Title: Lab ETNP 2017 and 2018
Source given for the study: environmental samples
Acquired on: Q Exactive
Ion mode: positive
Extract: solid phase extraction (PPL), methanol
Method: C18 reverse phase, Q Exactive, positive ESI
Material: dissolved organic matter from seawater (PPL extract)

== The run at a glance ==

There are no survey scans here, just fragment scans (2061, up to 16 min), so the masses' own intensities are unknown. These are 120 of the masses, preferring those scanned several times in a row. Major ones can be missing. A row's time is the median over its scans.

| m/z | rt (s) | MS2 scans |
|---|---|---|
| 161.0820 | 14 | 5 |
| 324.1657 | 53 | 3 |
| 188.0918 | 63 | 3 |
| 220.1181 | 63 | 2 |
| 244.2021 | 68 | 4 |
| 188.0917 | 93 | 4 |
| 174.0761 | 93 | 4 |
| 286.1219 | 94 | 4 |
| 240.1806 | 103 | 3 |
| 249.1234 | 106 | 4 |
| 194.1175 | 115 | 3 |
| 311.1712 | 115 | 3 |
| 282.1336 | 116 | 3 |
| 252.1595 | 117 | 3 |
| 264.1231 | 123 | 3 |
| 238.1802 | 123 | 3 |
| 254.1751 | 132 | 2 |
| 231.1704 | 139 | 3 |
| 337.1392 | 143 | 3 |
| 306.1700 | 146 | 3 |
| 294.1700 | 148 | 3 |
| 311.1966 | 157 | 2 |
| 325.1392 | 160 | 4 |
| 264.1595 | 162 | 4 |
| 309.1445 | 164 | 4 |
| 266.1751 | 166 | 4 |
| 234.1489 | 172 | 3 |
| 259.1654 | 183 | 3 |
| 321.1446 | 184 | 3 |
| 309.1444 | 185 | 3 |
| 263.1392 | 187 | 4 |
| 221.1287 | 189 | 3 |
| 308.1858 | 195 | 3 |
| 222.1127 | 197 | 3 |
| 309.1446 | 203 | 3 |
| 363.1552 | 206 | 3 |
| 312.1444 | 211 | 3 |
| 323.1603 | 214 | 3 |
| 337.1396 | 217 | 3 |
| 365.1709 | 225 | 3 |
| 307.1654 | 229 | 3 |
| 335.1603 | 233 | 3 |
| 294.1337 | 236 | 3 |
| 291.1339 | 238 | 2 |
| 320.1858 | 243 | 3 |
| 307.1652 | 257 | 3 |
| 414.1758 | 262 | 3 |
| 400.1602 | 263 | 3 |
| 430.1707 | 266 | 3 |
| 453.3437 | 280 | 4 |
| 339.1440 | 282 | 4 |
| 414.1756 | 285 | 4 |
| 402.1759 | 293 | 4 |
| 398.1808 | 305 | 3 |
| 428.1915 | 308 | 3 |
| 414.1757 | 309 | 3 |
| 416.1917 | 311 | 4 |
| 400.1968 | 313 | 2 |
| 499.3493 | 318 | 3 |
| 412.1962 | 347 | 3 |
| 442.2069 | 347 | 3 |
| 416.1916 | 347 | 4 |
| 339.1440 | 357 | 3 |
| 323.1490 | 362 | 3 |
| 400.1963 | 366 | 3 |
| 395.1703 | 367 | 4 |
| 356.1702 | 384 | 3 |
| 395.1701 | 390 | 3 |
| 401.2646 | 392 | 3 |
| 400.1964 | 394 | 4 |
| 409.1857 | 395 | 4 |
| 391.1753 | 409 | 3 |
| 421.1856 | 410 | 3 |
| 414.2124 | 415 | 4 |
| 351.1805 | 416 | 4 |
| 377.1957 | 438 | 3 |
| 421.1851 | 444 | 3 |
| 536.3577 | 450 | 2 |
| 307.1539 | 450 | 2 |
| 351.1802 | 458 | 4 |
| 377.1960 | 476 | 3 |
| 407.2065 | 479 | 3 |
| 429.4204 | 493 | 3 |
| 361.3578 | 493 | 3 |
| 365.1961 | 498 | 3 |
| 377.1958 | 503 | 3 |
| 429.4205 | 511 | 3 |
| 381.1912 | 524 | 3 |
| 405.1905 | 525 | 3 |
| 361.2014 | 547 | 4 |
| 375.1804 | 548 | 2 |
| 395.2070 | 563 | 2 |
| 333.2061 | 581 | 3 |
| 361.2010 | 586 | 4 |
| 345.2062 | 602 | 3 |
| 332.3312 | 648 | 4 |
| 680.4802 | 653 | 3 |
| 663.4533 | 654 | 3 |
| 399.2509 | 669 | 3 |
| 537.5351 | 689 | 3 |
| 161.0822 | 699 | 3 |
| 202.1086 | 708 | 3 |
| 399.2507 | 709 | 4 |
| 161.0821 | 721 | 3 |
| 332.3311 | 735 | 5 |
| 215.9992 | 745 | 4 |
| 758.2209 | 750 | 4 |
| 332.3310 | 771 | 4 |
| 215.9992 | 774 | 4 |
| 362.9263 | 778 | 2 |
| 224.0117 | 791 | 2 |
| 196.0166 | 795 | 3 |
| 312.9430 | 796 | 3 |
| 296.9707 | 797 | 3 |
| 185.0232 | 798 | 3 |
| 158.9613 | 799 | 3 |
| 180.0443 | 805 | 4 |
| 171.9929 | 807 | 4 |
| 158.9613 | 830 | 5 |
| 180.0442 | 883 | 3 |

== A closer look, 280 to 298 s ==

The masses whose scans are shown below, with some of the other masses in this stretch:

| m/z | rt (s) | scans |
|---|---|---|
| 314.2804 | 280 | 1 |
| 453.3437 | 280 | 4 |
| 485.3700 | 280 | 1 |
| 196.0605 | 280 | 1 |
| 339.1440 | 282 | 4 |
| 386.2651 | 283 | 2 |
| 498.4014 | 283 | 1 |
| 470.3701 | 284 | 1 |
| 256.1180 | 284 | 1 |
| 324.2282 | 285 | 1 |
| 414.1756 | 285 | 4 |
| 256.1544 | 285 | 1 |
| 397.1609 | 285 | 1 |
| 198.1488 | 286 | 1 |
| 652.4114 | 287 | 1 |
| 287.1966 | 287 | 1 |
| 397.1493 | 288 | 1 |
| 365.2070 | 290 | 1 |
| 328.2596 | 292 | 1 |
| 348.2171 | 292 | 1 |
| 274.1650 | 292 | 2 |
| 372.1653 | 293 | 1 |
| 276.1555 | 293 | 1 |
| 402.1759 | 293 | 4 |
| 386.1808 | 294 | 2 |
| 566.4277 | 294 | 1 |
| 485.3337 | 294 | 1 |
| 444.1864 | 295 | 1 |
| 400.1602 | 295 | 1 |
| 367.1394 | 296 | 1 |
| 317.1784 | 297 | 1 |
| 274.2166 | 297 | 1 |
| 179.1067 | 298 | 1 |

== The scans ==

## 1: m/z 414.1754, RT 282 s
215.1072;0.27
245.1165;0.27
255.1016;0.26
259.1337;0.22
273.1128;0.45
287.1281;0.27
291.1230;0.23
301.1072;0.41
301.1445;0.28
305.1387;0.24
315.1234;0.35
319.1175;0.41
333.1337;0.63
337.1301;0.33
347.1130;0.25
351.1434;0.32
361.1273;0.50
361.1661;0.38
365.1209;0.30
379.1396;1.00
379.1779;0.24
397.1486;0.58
The ion is C19H28NO9+. (p = 1.00).
Peak formulas, by exact mass:
- 397.1486 C19H25O9+ (NH3 lost)
- 379.1396 C19H23O8+ (H2O + NH3 lost)
- 361.1273 C19H21O7+ (2 H2O + NH3 lost)
- 351.1434 C18H23O7+ (CH5NO2 lost)
- 347.1130 C18H19O7+
- 333.1337 C18H21O6+
- 319.1175 C17H19O6+
- 315.1234 C18H19O5+
- 305.1387 C17H21O5+ (C2H7NO4 lost)
- 301.1445 C18H21O4+
- 301.1072 C17H17O5+
- 291.1230 C16H19O5+ (C3H9NO4 lost)
- 287.1281 C17H19O4+
- 273.1128 C16H17O4+
- 259.1337 C16H19O3+ (C3H9NO6 lost)
- 255.1016 C16H15O3+
- 245.1165 C15H17O3+ (C4H11NO6 lost)
- 215.1072 C14H15O2+ (C5H13NO7 lost)

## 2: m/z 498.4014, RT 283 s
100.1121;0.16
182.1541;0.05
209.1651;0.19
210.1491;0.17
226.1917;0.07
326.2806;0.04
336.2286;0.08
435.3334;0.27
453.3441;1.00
Neutral losses: C2H7N to 453.3441. Small ions: 100.1121 C6H14N+. No formula scored well. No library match.

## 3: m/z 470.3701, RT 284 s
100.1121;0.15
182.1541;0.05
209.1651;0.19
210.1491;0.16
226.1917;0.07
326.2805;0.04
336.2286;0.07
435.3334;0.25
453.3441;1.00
[M+NH4]+ of C24H44N4O4; best candidate, uncertain: O=C1CCCCC(=O)NCCCCCCNC(=O)CCCCC(=O)NCCCCCCN1. (p = 0.68). Class: Lactams.
Peak formulas, by exact mass:
- 453.3441 C24H45N4O4+ (NH3 lost)
- 435.3334 C24H43N4O3+ (H2O + NH3 lost)
- 226.1917 C12H24N3O+
- 210.1491 C12H20NO2+
- 209.1651 C12H21N2O+
- 182.1541 C11H20NO+
- 100.1121 C6H14N+
Possible structures for C24H44N4O4 [M+NH4]+ (probability):
- O=C1CCCCC(=O)NCCCCCCNC(=O)CCCCC(=O)NCCCCCCN1: 0.68
- none of these: 0.32

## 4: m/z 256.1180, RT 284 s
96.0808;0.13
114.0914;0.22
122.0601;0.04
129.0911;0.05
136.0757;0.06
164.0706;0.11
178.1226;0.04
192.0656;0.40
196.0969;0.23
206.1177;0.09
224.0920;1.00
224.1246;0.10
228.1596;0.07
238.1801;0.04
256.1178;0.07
Ion C12H18NO5+, likely [M+H]+ of C12H17NO5; structure open. (p = 0.92).
Peak formulas, by exact mass:
- 256.1178 C12H18NO5+ precursor
- 224.0920 C11H14NO4+ (CH4O lost)
- 196.0969 C10H14NO3+ (C2H4O2 lost)
- 192.0656 C10H10NO3+
- 178.1226 C11H16NO+ (CH2O4 lost)
- 164.0706 C9H10NO2+ (C3H8O3 lost)
- 136.0757 C8H10NO+ (C4H8O4 lost)
- 129.0911 C7H13O2+ (C5H5NO3 lost)
- 122.0601 C7H8NO+ (C5H10O4 lost)
- 114.0914 C6H12NO+ (C6H6O4 lost)
- 96.0808 C6H10N+ (C6H8O5 lost)
Possible structures for C12H17NO5 [M+H]+ (probability):
- COC(=O)CCC1(C)C=C(CC(=O)OC)NC1=O: 0.08
- COC(=O)C=C1CNC(=O)C1(C)CCC(=O)OC: 0.06
- COC(=O)CCC1C(=O)NC2(C)OC(=O)CC12C: 0.04
- none of these: 0.82

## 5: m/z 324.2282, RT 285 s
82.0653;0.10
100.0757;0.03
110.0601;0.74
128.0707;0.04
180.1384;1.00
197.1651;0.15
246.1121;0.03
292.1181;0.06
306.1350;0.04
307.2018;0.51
The ion is C17H30N3O3+. (p = 0.97).
Peak formulas, by exact mass:
- 307.2018 C17H27N2O3+ (NH3 lost)
- 197.1651 C11H21N2O+ (C6H9NO2 lost)
- 180.1384 C11H18NO+ (C6H12N2O2 lost)
- 110.0601 C6H8NO+
- 82.0653 C5H8N+

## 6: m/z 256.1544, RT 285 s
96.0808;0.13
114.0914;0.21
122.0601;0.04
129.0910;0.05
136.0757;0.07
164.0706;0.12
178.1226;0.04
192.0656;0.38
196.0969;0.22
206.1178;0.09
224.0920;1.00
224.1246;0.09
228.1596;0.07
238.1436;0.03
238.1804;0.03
Best ion formula, uncertain: C13H22NO4+. This scan alone may not settle the call. Some main peaks are unassigned, so the spectrum may be mixed.

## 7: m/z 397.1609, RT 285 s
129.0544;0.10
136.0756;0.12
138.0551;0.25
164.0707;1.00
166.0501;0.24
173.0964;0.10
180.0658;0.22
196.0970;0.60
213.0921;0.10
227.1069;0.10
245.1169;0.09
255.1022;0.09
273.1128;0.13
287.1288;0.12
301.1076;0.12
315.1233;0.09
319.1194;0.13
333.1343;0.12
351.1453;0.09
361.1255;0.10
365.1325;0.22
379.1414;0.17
Probably not a sample metabolite as such: calcium adduct ion, CaC12H29N4O8+. (p = 0.61)

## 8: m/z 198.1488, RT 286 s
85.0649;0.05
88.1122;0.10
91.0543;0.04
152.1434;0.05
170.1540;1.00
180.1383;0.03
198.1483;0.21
The ion is C11H20NO2+. (p = 1.00).
Peak formulas, by exact mass:
- 198.1483 C11H20NO2+ precursor
- 170.1540 C10H20NO+ (CO lost)
- 152.1434 C10H18N+ (CH2O2 lost)
- 91.0543 C7H7+
- 88.1122 C5H14N+ (C6H6O2 lost)
- 85.0649 C5H9O+ (C6H11NO lost)

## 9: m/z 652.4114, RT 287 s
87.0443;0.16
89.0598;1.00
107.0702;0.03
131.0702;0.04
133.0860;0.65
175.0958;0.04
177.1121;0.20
Formula C28H58O15, ion [M+NH4]+. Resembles HO-PEG14-OH (OCCOCCOCCOCCOCCOCCOCCOCCOCCOCCOCCOCCOCCOCCO) but not peak for peak; possibly an isomer.
Peak formulas, by exact mass:
- 177.1121 C8H17O4+
- 175.0958 C8H15O4+
- 133.0860 C6H13O3+
- 131.0702 C6H11O3+
- 89.0598 C4H9O2+
- 87.0443 C4H7O2+

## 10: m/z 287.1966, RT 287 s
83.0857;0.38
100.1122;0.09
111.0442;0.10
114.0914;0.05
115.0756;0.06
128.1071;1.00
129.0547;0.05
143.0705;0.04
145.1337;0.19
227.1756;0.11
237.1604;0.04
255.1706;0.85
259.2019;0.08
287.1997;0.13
The ion is C14H27N2O4+. (p = 1.00).
Peak formulas, by exact mass:
- 287.1997 C14H27N2O4+ precursor
- 259.2019 C13H27N2O3+ (CO lost)
- 255.1706 C13H23N2O3+ (CH4O lost)
- 237.1604 C13H21N2O2+
- 227.1756 C12H23N2O2+ (C2H4O2 lost)
- 145.1337 C7H17N2O+ (C7H10O3 lost)
- 129.0547 C6H9O3+ (C8H18N2O lost)
- 128.1071 C7H14NO+ (C7H13NO3 lost)
- 115.0756 C6H11O2+ (C8H16N2O2 lost)
- 114.0914 C6H12NO+ (C8H15NO3 lost)
- 111.0442 C6H7O2+ (C8H20N2O2 lost)
- 100.1122 C6H14N+ (C8H13NO4 lost)
- 83.0857 C6H11+

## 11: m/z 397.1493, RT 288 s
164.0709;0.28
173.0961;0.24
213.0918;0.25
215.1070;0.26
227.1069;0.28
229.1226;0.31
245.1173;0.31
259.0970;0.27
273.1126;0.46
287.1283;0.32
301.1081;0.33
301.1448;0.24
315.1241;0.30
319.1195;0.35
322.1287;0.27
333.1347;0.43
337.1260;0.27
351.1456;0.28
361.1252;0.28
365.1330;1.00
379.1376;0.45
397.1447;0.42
Ion C19H25O9+, likely [M+H]+ of C19H24O9; structure open. (p = 0.95).
Peak formulas, by exact mass:
- 397.1447 C19H25O9+ precursor
- 301.1081 C17H17O5+
- 287.1283 C17H19O4+ (C2H6O5 lost)
- 273.1126 C16H17O4+ (C3H8O5 lost)
- 259.0970 C15H15O4+ (C4H10O5 lost)
- 245.1173 C15H17O3+ (C4H8O6 lost)
- 229.1226 C15H17O2+ (C4H8O7 lost)
- 227.1069 C15H15O2+ (C4H10O7 lost)
- 215.1070 C14H15O2+ (C5H10O7 lost)
- 213.0918 C14H13O2+ (C5H12O7 lost)
- 173.0961 C12H13O+

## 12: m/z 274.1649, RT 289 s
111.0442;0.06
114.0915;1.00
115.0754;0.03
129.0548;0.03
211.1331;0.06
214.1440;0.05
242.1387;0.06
Ion C13H24NO5+, likely [M+H]+ of C13H23NO5; structure open. (p = 0.98).
Peak formulas, by exact mass:
- 242.1387 C12H20NO4+ (CH4O lost)
- 214.1440 C11H20NO3+ (C2H4O2 lost)
- 211.1331 C12H19O3+ (CH5NO2 lost)
- 114.0915 C6H12NO+ (C7H12O4 lost)
- 111.0442 C6H7O2+ (C7H17NO3 lost)
Possible structures for C13H23NO5 [M+H]+ (probability):
- O=C(O)CCCCCNC(=O)CCCCCC(=O)O (in silico): 0.12
- 6-[(6-methoxy-6-oxohexyl)amino]-6-oxohexanoic acid, COC(=O)CCCCCNC(=O)CCCCC(=O)O: 0.08
- NCCCCCC(=O)OC(=O)CCCCCC(=O)O (in silico): 0.03
- none of these: 0.77

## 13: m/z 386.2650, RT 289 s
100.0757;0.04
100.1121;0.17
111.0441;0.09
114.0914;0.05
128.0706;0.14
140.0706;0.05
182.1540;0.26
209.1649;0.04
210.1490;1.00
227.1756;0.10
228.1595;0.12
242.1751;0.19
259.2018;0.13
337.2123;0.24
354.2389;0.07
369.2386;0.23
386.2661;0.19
Ion C19H36N3O5+, likely [M+H]+ of C19H35N3O5; structure open. (p = 0.92).
Peak formulas, by exact mass:
- 386.2661 C19H36N3O5+ precursor
- 369.2386 C19H33N2O5+ (NH3 lost)
- 354.2389 C18H32N3O4+ (CH4O lost)
- 337.2123 C18H29N2O4+
- 259.2018 C13H27N2O3+ (C6H9NO2 lost)
- 242.1751 C13H24NO3+ (C6H12N2O2 lost)
- 228.1595 C12H22NO3+ (C7H14N2O2 lost)
- 227.1756 C12H23N2O2+ (C7H13NO3 lost)
- 210.1490 C12H20NO2+ (C7H16N2O3 lost)
- 209.1649 C12H21N2O+ (C7H15NO4 lost)
- 182.1540 C11H20NO+
- 140.0706 C7H10NO2+
- 128.0706 C6H10NO2+
- 114.0914 C6H12NO+
- 111.0441 C6H7O2+
- 100.1121 C6H14N+
- 100.0757 C5H10NO+

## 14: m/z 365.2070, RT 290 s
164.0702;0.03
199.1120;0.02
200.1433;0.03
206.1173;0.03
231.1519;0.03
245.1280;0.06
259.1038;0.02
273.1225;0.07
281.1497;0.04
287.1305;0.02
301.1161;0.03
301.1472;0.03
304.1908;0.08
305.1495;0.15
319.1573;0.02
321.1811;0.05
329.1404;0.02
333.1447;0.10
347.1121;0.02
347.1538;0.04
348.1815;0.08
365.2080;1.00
The ion is C19H29N2O5+. This scan alone may not settle the call. (p = 0.96).
Peak formulas, by exact mass:
- 365.2080 C19H29N2O5+ precursor
- 348.1815 C19H26NO5+ (NH3 lost)
- 321.1811 C17H25N2O4+ (C2H4O lost)
- 305.1495 C16H21N2O4+ (C3H8O lost)
- 304.1908 C18H26NO3+ (CH3NO2 lost)
- 281.1497 C14H21N2O4+ (C5H8O lost)
- 245.1280 C14H17N2O2+ (C5H12O3 lost)
- 206.1173 C12H16NO2+ (C7H13NO3 lost)
- 200.1433 C14H18N+ (C5H11NO5 lost)
- 199.1120 C14H15O+ (C5H14N2O4 lost)
- 164.0702 C9H10NO2+

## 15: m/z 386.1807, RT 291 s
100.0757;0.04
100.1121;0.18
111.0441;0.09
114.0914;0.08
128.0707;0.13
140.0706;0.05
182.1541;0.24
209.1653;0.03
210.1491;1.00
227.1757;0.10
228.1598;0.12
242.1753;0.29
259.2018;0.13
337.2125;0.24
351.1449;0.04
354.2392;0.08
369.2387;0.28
The ion is C18H28NO8+. (p = 0.99).
Peak formulas, by exact mass:
- 351.1449 C18H23O7+ (H2O + NH3 lost)
- 242.1753 C13H24NO3+ (C5H4O5 lost)
- 228.1598 C12H22NO3+ (C6H6O5 lost)
- 210.1491 C12H20NO2+ (C6H8O6 lost)
- 182.1541 C11H20NO+
- 111.0441 C6H7O2+

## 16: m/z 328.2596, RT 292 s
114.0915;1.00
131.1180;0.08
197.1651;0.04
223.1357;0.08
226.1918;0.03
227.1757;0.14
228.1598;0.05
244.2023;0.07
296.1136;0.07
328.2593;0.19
Ion C17H34N3O3+, likely [M+H]+ of C17H33N3O3; structure open. (p = 0.92). Class: Fatty Acyls.
Peak formulas, by exact mass:
- 328.2593 C17H34N3O3+ precursor
- 244.2023 C12H26N3O2+ (C5H8O lost)
- 228.1598 C12H22NO3+ (C5H12N2 lost)
- 227.1757 C12H23N2O2+ (C5H11NO lost)
- 131.1180 C6H15N2O+ (C11H19NO2 lost)
- 114.0915 C6H12NO+

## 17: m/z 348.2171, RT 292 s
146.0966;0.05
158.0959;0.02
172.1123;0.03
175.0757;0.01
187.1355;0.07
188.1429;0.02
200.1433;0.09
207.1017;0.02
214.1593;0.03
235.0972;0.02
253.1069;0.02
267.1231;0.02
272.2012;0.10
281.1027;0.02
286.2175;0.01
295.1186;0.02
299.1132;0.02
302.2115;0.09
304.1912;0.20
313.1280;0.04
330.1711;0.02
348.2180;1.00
Ion C20H30NO4+, likely [M+H]+ of C20H29NO4; structure open. (p = 0.70).
Peak formulas, by exact mass:
- 348.2180 C20H30NO4+ precursor
- 304.1912 C18H26NO3+ (C2H4O lost)
- 302.2115 C19H28NO2+ (CH2O2 lost)
- 286.2175 C19H28NO+ (CH2O3 lost)
- 272.2012 C18H26NO+ (C2H4O3 lost)
- 235.0972 C13H15O4+ (C7H15N lost)
- 214.1593 C15H20N+ (C5H10O4 lost)
- 207.1017 C12H15O3+ (C8H15NO lost)
- 200.1433 C14H18N+ (C6H12O4 lost)
- 188.1429 C13H18N+ (C7H12O4 lost)
- 187.1355 C13H17N+•
- 175.0757 C11H11O2+ (C9H19NO2 lost)
- 172.1123 C12H14N+ (C8H16O4 lost)
- 158.0959 C11H12N+ (C9H18O4 lost)
- 146.0966 C10H12N+

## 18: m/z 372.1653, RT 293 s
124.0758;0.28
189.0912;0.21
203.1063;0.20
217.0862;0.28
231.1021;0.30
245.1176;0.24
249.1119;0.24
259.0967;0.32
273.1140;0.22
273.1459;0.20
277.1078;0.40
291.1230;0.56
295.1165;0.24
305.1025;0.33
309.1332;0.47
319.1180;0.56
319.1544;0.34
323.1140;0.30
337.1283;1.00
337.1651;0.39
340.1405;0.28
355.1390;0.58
The ion is C17H26NO8+. (p = 1.00).
Peak formulas, by exact mass:
- 355.1390 C17H23O8+ (NH3 lost)
- 337.1283 C17H21O7+ (H2O + NH3 lost)
- 319.1180 C17H19O6+ (2 H2O + NH3 lost)
- 309.1332 C16H21O6+ (CH5NO2 lost)
- 305.1025 C16H17O6+
- 291.1230 C16H19O5+
- 277.1078 C15H17O5+
- 259.0967 C15H15O4+
- 249.1119 C14H17O4+ (C3H9NO4 lost)
- 245.1176 C15H17O3+
- 231.1021 C14H15O3+
- 203.1063 C13H15O2+ (C4H11NO6 lost)
- 189.0912 C12H13O2+ (C5H13NO6 lost)

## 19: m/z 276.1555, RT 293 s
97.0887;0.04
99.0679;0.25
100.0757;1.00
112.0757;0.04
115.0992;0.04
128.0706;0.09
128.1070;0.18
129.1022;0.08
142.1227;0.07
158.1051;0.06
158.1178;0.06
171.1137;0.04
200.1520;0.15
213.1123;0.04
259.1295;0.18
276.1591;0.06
Ion C11H22N3O5+, likely [M+H]+ of C11H21N3O5; structure open. (p = 0.93).
Peak formulas, by exact mass:
- 259.1295 C11H19N2O5+ (NH3 lost)
- 158.1178 C8H16NO2+ (C3H6N2O3 lost)
- 142.1227 C8H16NO+ (C3H6N2O4 lost)
- 129.1022 C6H13N2O+ (C5H9NO4 lost)
- 128.1070 C7H14NO+ (C4H8N2O4 lost)
- 128.0706 C6H10NO2+ (C5H12N2O3 lost)
- 112.0757 C6H10NO+ (C5H12N2O4 lost)
- 100.0757 C5H10NO+ (C6H12N2O4 lost)

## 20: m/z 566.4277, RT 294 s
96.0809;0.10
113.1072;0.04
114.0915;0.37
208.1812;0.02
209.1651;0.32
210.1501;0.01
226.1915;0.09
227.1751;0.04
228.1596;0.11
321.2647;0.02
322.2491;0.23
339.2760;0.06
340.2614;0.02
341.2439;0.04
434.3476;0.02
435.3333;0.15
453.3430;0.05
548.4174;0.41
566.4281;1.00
[M+H]+ of C30H55N5O5; best candidate, uncertain: O=C1CCCCCNC(=O)CCCCCNC(=O)CCCCCNC(=O)CCCCCNC(=O)CCCCCN1. (p = 0.58).
Peak formulas, by exact mass:
- 566.4281 C30H56N5O5+ precursor
- 548.4174 C30H54N5O4+ (H2O lost)
- 453.3430 C24H45N4O4+ (C6H11NO lost)
- 435.3333 C24H43N4O3+ (C6H13NO2 lost)
- 341.2439 C18H33N2O4+
- 339.2760 C18H35N4O2+
- 322.2491 C18H32N3O2+
- 228.1596 C12H22NO3+
- 227.1751 C12H23N2O2+
- 226.1915 C12H24N3O+
- 209.1651 C12H21N2O+
- 208.1812 C12H22N3+
- 114.0915 C6H12NO+
- 113.1072 C6H13N2+
- 96.0809 C6H10N+
Possible structures for C30H55N5O5 [M+H]+ (probability):
- O=C1CCCCCNC(=O)CCCCCNC(=O)CCCCCNC(=O)CCCCCNC(=O)CCCCCN1: 0.58
- none of these: 0.42

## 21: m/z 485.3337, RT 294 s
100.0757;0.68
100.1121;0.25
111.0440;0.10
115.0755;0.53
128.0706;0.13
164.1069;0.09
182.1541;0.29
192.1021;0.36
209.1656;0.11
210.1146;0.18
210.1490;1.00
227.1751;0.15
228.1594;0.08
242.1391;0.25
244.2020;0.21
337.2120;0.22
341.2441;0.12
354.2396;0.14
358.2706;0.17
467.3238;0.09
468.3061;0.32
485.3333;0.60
Ion C24H45N4O6+, likely [M+H]+ of C24H44N4O6; structure open. (p = 0.98).
Peak formulas, by exact mass:
- 485.3333 C24H45N4O6+ precursor
- 468.3061 C24H42N3O6+ (NH3 lost)
- 467.3238 C24H43N4O5+ (H2O lost)
- 358.2706 C18H36N3O4+ (C6H9NO2 lost)
- 354.2396 C18H32N3O4+ (C6H13NO2 lost)
- 341.2441 C18H33N2O4+ (C6H12N2O2 lost)
- 337.2120 C18H29N2O4+ (C6H16N2O2 lost)
- 244.2020 C12H26N3O2+
- 242.1391 C12H20NO4+
- 228.1594 C12H22NO3+
- 227.1751 C12H23N2O2+
- 210.1490 C12H20NO2+
- 210.1146 C14H14N2+•
- 209.1656 C12H21N2O+
- 192.1021 C11H14NO2+
- 182.1541 C11H20NO+
- 164.1069 C10H14NO+
- 128.0706 C6H10NO2+
- 115.0755 C6H11O2+
- 111.0440 C6H7O2+
- 100.1121 C6H14N+
- 100.0757 C5H10NO+

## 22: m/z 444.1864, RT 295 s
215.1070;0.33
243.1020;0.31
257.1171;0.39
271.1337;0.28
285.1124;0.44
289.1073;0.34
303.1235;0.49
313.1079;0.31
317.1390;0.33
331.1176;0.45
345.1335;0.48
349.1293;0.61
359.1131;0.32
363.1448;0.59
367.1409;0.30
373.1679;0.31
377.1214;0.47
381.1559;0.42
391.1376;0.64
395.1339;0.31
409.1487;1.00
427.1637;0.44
Ion C20H30NO10+, likely [M+NH4]+ of C20H26O10; structure open. (p = 0.97).
Peak formulas, by exact mass:
- 409.1487 C20H25O9+ (H2O + NH3 lost)
- 395.1339 C19H23O9+
- 363.1448 C19H23O7+
- 359.1131 C19H19O7+
- 349.1293 C18H21O7+
- 345.1335 C19H21O6+
- 331.1176 C18H19O6+
- 317.1390 C18H21O5+
- 313.1079 C18H17O5+
- 303.1235 C17H19O5+
- 285.1124 C17H17O4+
- 271.1337 C17H19O3+
- 243.1020 C15H15O3+
- 215.1070 C14H15O2+

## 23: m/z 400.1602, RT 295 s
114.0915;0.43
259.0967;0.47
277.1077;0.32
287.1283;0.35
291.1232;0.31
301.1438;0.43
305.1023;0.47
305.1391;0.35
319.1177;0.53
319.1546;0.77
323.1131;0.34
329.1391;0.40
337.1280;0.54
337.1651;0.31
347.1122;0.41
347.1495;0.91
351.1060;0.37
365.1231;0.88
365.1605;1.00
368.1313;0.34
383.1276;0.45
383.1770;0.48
The ion is C18H26NO9+. (p = 1.00).
Peak formulas, by exact mass:
- 365.1231 C18H21O8+ (H2O + NH3 lost)
- 347.1122 C18H19O7+ (2 H2O + NH3 lost)
- 337.1280 C17H21O7+ (CH5NO2 lost)
- 323.1131 C16H19O7+ (C2H7NO2 lost)
- 319.1177 C17H19O6+
- 305.1391 C17H21O5+ (CH5NO4 lost)
- 305.1023 C16H17O6+
- 291.1232 C16H19O5+ (C2H7NO4 lost)
- 287.1283 C17H19O4+
- 277.1077 C15H17O5+ (C3H9NO4 lost)
- 259.0967 C15H15O4+

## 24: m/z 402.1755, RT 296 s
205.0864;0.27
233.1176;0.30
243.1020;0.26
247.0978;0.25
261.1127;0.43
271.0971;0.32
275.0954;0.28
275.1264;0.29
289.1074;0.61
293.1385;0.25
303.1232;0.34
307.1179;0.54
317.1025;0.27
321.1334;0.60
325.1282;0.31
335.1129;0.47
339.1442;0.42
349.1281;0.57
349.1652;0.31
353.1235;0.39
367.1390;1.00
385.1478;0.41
Ion C18H28NO9+, likely [M+NH4]+ of C18H24O9; structure open. (p = 0.97).
Peak formulas, by exact mass:
- 367.1390 C18H23O8+ (H2O + NH3 lost)
- 353.1235 C17H21O8+
- 349.1281 C18H21O7+ (2 H2O + NH3 lost)
- 339.1442 C17H23O7+ (CH5NO2 lost)
- 335.1129 C17H19O7+
- 325.1282 C16H21O7+ (C2H7NO2 lost)
- 321.1334 C17H21O6+
- 317.1025 C17H17O6+
- 307.1179 C16H19O6+
- 303.1232 C17H19O5+
- 293.1385 C16H21O5+ (C2H7NO4 lost)
- 289.1074 C16H17O5+
- 271.0971 C16H15O4+
- 261.1127 C15H17O4+
- 243.1020 C15H15O3+
- 233.1176 C14H17O3+ (C4H11NO6 lost)
- 205.0864 C12H13O3+ (C6H15NO6 lost)

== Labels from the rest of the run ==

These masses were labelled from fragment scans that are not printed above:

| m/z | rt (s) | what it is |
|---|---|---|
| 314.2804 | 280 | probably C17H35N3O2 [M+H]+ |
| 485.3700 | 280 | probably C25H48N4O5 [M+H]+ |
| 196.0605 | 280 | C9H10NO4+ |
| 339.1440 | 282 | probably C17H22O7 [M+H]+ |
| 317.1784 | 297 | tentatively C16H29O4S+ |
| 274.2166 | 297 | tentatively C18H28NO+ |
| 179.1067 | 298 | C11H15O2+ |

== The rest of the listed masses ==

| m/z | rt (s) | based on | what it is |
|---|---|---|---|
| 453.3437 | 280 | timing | probably [M+H]+ of the molecule that gives 470.3701 (tentatively O=C1CCCCC(=O)NCCCCCCNC(=O)CCCCC(=O)NCCCCCCN1), usually a lab contaminant |
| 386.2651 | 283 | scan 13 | probably C19H35N3O5 [M+H]+ |
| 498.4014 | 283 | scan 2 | unlabelled |
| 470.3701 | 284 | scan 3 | tentatively O=C1CCCCC(=O)NCCCCCCNC(=O)CCCCC(=O)NCCCCCCN1, C24H44N4O4 [M+NH4]+, usually a lab contaminant |
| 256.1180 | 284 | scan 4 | probably C12H17NO5 [M+H]+ |
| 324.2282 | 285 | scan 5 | C17H30N3O3+ |
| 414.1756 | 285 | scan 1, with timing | probably [M+NH4]+ of the molecule that gives 397.1493 (C19H24O9) |
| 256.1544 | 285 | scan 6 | tentatively C13H22NO4+ (the spectrum may be mixed) |
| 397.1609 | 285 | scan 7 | probably a calcium adduct ion |
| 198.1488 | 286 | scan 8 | C11H20NO2+ |
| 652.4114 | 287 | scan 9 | tentatively HO-PEG14-OH or an isomer, C28H58O15 [M+NH4]+, usually a lab contaminant |
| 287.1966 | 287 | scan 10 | C14H27N2O4+ |
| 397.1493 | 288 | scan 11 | probably C19H24O9 [M+H]+ |
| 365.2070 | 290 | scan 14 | probably C19H29N2O5+ |
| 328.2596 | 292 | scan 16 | probably C17H33N3O3 [M+H]+ |
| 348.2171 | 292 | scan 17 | probably C20H29NO4 [M+H]+ |
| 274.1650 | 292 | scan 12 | probably C13H23NO5 [M+H]+ |
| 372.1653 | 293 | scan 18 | C17H26NO8+ |
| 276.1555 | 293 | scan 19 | probably C11H21N3O5 [M+H]+ |
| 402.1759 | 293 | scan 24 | probably C18H24O9 [M+NH4]+ |
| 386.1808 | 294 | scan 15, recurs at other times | C18H28NO8+ (perhaps background, or a peak's tail) |
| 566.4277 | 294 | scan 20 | tentatively O=C1CCCCCNC(=O)CCCCCNC(=O)CCCCCNC(=O)CCCCCNC(=O)CCCCCN1, C30H55N5O5 [M+H]+, usually a lab contaminant |
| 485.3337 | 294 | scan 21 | probably C24H44N4O6 [M+H]+ |
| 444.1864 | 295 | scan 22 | probably C20H26O10 [M+NH4]+ |
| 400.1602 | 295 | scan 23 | C18H26NO9+ |
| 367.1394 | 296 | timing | probably [M+H-H2O]+ of the molecule that gives 402.1759 (C18H24O9) |

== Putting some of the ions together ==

- At 284 s, 2 masses probably come from one molecule, tentatively O=C1CCCCC(=O)NCCCCCCNC(=O)CCCCC(=O)NCCCCCCN1 (C24H44N4O4), usually a lab contaminant: 470.3701 [M+NH4]+ and 453.3437 [M+H]+.
- At 288 s, 2 masses probably come from one molecule, C19H24O9: 397.1493 [M+H]+ and 414.1756 [M+NH4]+.
- At 293 s, 2 masses probably come from one molecule, C18H24O9: 402.1759 [M+NH4]+ and 367.1394 [M+H-H2O]+.